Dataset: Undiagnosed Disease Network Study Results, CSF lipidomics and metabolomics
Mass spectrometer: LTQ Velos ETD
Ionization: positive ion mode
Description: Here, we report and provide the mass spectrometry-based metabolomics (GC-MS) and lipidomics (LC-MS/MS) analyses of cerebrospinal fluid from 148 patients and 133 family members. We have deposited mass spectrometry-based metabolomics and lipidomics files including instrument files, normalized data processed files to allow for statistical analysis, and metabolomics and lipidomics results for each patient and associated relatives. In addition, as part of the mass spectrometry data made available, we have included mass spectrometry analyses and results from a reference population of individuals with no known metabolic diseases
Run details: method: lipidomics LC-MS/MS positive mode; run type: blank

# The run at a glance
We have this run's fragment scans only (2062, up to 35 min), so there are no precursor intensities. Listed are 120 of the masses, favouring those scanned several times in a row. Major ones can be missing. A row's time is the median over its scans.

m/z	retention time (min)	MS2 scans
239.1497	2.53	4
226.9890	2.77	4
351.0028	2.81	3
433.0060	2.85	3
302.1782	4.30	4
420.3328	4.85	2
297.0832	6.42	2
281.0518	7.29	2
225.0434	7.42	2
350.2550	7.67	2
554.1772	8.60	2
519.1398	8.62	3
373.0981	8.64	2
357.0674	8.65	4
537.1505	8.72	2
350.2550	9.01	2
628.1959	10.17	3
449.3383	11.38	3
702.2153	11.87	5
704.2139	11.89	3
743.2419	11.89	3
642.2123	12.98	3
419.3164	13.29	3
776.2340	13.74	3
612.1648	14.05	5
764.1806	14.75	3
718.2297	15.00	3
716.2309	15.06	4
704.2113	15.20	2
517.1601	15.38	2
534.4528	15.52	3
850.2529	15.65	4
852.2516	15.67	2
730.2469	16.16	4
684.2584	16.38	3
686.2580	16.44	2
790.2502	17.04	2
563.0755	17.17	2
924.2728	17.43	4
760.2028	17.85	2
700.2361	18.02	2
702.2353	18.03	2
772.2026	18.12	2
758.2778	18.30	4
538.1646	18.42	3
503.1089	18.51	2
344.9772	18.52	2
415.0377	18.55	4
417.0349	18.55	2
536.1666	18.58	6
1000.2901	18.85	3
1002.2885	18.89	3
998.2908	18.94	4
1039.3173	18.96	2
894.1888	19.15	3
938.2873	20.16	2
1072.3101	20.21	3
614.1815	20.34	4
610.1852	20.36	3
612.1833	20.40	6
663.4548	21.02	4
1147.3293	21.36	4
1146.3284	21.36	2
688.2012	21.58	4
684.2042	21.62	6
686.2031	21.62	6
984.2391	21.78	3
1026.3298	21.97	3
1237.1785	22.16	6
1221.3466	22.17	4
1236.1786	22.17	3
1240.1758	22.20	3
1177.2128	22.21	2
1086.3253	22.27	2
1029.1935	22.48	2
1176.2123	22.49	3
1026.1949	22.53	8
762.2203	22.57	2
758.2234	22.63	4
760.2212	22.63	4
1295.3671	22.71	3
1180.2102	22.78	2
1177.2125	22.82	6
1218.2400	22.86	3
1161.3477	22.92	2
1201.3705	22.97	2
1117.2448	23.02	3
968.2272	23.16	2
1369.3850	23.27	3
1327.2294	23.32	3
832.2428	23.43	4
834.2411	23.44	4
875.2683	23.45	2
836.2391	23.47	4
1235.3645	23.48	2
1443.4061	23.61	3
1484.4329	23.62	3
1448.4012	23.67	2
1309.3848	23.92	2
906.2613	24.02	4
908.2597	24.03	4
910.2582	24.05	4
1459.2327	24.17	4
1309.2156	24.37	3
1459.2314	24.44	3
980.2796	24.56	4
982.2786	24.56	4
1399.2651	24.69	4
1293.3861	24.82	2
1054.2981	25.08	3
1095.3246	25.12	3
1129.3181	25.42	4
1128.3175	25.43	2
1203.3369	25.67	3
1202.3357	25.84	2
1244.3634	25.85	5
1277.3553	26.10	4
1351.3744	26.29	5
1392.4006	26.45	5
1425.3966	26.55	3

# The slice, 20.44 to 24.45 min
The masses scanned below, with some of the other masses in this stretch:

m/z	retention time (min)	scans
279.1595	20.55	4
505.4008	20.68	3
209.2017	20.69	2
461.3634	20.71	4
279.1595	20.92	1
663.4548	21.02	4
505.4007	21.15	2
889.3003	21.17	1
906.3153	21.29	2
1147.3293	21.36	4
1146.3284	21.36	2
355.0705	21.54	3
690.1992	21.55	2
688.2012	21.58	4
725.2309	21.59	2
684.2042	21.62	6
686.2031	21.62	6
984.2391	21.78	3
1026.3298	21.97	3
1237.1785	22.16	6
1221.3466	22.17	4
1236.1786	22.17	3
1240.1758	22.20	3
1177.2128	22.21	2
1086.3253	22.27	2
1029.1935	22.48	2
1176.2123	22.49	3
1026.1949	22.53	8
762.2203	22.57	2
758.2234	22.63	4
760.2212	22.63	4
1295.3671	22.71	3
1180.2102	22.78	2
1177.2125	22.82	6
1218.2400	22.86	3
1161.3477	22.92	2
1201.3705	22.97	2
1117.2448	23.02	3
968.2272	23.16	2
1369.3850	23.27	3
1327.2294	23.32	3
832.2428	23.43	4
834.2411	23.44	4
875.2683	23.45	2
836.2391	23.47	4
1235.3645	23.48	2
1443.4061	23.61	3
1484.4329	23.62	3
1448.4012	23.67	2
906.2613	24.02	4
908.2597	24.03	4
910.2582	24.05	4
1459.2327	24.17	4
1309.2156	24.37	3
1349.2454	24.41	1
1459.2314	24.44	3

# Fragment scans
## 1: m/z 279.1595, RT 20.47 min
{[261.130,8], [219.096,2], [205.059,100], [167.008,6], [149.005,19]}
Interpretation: Ion formula C16H23O4+; adduct and structure open. A better scan would help confirm this. Some main peaks are unassigned, so the spectrum may be mixed.

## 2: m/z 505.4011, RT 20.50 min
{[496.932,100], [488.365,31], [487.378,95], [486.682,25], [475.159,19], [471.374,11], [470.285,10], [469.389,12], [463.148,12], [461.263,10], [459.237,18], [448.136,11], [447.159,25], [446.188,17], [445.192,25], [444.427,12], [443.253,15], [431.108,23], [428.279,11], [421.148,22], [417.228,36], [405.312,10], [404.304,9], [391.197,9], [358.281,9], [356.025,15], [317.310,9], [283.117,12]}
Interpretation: Best ion formula, uncertain: C30H53N2O4+. A better scan would help confirm this.

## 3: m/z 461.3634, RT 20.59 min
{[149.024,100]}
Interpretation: C29H49O4+; most likely C29H48O4 as [M+H]+. No structure assigned. Estimated probability 0.98. Likely class: Benzene and substituted derivatives.
Fragment ions: m/z 149.024 C8H5O3+
Chance of each structure for C29H48O4 [M+H]+: 1-O-decyl 2-O-undecyl benzene-1,2-dicarboxylate, CCCCCCCCCCCOC(=O)c1ccccc1C(=O)OCCCCCCCCCC (23%); 2-henicosoxycarbonylbenzoic acid, CCCCCCCCCCCCCCCCCCCCCOC(=O)c1ccccc1C(=O)O (11%); none of these (66%)

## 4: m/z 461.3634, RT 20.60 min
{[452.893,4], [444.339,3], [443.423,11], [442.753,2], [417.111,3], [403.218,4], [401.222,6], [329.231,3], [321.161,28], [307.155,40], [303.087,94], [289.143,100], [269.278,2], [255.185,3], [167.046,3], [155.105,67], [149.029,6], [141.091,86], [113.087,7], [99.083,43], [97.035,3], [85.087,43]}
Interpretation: Ion formula C29H49O4+; adduct and structure open. A better scan would help confirm this. Some main peaks are unassigned, so the spectrum may be mixed.

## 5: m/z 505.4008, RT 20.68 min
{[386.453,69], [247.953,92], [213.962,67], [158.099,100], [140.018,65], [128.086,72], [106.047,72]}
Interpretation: Best ion formula, uncertain: C30H53N2O4+. A better scan would help confirm this.

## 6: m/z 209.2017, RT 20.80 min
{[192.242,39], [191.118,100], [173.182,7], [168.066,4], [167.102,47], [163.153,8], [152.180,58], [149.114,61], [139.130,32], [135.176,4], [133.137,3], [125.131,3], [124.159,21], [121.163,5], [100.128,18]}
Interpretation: Ion formula C13H25N2+; adduct and structure open. A better scan would help confirm this.

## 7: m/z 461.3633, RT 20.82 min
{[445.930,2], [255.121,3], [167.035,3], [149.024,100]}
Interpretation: C29H49O4+; most likely C29H48O4 as [M+H]+. No structure assigned. Estimated probability 0.98. Likely class: Benzene and substituted derivatives.
Fragment ions: m/z 149.024 C8H5O3+
Chance of each structure for C29H48O4 [M+H]+: 1-O-decyl 2-O-undecyl benzene-1,2-dicarboxylate, CCCCCCCCCCCOC(=O)c1ccccc1C(=O)OCCCCCCCCCC (23%); 2-henicosoxycarbonylbenzoic acid, CCCCCCCCCCCCCCCCCCCCCOC(=O)c1ccccc1C(=O)O (11%); none of these (66%)

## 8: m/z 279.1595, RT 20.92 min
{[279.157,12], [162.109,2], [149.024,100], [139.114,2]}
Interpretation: C16H23O4+; most likely C16H22O4 as [M+H]+. No structure assigned. Estimated probability 0.77.
Fragment ions: m/z 279.157 C16H23O4+ precursor; m/z 149.024 C8H5O3+
Chance of each structure for C16H22O4 [M+H]+: Dibutyl phthalate, CCCCOC(=O)c1ccccc1C(=O)OCCCC (26%); Diisobutyl phthalate, CC(C)COC(=O)c1ccccc1C(=O)OCC(C)C (5%); Octyl hydrogen phthalate, CCCCCCCCOC(=O)c1ccccc1C(=O)O (5%); none of these (64%)

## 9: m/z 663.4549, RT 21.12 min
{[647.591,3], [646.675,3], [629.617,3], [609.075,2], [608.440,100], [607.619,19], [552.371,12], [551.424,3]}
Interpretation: Likely Tris(2,4-di-tert-butylphenyl)phosphate, CC(C)(C)c1ccc(OP(=O)(Oc2ccc(C(C)(C)C)cc2C(C)(C)C)Oc2ccc(C(C)(C)C)cc2C(C)(C)C)c(C(C)(C)C)c1 (C42H63O4P, [M+H]+). Estimated probability 0.77. Likely class: Organic phosphoric acids and derivatives. A better scan would help confirm this.
Chance of each structure for C42H63O4P [M+H]+: Tris(2,4-di-tert-butylphenyl)phosphate, CC(C)(C)c1ccc(OP(=O)(Oc2ccc(C(C)(C)C)cc2C(C)(C)C)Oc2ccc(C(C)(C)C)cc2C(C)(C)C)c(C(C)(C)C)c1 (77%); none of these (23%)

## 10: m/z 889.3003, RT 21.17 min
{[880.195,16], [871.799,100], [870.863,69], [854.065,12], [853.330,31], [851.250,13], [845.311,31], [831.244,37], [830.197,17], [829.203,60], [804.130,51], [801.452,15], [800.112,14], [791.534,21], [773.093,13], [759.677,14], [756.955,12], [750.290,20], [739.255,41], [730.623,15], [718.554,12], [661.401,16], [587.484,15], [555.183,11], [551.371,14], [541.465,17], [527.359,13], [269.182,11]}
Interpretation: Losses from the precursor: HCl to 853.330, CO2 to 845.311.

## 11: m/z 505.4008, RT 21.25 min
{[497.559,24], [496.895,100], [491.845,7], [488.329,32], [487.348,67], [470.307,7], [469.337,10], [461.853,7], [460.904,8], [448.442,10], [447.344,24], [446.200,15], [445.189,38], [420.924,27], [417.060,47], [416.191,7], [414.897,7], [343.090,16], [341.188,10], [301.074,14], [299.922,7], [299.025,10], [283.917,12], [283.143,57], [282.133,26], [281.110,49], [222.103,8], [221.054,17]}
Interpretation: Best ion formula, uncertain: C30H53N2O4+. A better scan would help confirm this.

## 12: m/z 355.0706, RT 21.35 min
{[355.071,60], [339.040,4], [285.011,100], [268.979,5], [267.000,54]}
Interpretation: Reads as siloxane background ion. Estimated probability 0.95.

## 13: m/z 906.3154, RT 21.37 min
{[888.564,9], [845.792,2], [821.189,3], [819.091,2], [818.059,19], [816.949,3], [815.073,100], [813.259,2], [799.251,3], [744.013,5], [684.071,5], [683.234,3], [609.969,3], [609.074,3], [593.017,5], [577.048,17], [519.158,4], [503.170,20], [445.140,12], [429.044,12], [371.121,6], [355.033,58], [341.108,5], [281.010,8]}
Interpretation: Reads as siloxane background ion. A better scan would help confirm this. Estimated probability 0.93.

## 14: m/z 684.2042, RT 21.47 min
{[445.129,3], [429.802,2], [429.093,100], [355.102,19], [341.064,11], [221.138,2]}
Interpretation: Reads as siloxane background ion. A better scan would help confirm this. Estimated probability 0.93.

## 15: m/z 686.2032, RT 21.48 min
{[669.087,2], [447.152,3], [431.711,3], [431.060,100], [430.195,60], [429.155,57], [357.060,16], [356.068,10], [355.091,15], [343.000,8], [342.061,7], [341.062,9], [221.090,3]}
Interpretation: Reads as siloxane background ion. A better scan would help confirm this. Estimated probability 0.93.

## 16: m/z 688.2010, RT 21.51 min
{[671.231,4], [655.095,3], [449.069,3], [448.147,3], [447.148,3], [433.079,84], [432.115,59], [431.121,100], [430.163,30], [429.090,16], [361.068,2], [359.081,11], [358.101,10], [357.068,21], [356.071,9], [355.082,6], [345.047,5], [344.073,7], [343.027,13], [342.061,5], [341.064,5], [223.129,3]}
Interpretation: Tentative formulas, best first: C36H34NO13+, score 0.08.

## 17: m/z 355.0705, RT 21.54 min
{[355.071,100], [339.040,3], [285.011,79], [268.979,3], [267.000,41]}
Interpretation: Reads as siloxane background ion. Estimated probability 0.95.

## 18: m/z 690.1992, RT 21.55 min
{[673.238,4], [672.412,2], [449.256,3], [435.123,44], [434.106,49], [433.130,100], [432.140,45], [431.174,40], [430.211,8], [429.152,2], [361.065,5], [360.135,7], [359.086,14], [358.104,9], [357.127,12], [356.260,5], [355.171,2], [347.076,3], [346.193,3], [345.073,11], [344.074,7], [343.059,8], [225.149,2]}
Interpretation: Tentative formulas, best first: C25H41NO19P+, score 0.11.

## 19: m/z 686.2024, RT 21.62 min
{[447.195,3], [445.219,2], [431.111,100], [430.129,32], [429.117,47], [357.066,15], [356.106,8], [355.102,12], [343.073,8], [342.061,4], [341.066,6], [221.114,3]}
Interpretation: Reads as siloxane background ion. A better scan would help confirm this. Estimated probability 0.93.

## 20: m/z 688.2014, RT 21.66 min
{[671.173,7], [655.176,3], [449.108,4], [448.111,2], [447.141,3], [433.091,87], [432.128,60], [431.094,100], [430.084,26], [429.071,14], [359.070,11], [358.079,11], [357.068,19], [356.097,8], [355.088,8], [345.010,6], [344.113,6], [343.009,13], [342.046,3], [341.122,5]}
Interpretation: Tentative formulas, best first: C36H34NO13+, score 0.23.

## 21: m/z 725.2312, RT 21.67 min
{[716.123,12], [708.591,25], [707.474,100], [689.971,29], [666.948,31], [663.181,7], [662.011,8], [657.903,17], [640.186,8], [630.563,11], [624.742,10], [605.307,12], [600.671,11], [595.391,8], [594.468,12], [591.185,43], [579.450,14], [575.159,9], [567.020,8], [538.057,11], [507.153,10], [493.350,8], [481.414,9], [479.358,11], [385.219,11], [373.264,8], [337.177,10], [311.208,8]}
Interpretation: Best ion formula, uncertain: C33H41O18+. A better scan would help confirm this.

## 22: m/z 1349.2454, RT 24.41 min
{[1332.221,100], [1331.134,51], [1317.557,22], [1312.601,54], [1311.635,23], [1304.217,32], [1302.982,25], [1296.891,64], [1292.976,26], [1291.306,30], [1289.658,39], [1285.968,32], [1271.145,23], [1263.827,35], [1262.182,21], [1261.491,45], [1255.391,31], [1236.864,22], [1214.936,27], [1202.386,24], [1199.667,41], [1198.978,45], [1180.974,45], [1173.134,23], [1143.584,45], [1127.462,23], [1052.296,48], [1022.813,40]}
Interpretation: Losses from the precursor: NH3 to 1332.221, CH3NO to 1304.217.

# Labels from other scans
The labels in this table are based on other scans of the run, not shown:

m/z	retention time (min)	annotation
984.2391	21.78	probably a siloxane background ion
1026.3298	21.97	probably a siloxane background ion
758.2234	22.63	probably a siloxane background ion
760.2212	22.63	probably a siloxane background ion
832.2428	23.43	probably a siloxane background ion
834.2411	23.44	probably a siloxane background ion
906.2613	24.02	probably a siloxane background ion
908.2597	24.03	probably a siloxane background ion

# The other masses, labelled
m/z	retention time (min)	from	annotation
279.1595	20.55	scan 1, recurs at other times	probably C16H23O4+ (the spectrum may be mixed) (perhaps background, or a peak's tail)
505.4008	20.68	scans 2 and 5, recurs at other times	tentatively C30H53N2O4+ (perhaps background, or a peak's tail)
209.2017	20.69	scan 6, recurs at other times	probably C13H25N2+ (perhaps background, or a peak's tail)
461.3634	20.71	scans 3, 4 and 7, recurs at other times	probably C29H48O4 [M+H]+ (perhaps background, or a peak's tail)
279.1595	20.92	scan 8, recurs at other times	probably C16H22O4 [M+H]+ (perhaps background, or a peak's tail)
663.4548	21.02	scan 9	likely Tris(2,4-di-tert-butylphenyl)phosphate, C42H63O4P [M+H]+, usually a lab contaminant
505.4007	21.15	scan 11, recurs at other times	tentatively C30H53N2O4+ (perhaps background, or a peak's tail)
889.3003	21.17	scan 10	no label
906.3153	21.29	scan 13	probably a siloxane background ion
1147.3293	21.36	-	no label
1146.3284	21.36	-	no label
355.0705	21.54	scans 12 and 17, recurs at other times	probably a siloxane background ion (perhaps background, or a peak's tail)
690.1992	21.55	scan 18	no label
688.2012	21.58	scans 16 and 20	no label
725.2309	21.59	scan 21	tentatively C33H41O18+
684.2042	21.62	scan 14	probably a siloxane background ion
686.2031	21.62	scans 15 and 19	probably a siloxane background ion
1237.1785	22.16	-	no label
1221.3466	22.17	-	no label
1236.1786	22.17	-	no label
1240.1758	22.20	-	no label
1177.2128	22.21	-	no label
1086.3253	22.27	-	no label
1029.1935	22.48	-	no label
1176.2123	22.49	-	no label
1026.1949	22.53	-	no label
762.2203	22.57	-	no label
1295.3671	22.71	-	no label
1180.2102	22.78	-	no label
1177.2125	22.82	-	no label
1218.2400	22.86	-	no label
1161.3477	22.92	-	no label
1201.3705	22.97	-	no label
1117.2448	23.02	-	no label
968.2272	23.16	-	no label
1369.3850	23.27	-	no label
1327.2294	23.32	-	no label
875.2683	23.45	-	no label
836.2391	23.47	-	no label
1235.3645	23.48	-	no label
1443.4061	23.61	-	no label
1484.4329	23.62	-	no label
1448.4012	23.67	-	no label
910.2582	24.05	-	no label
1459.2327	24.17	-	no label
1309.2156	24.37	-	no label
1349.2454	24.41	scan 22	no label
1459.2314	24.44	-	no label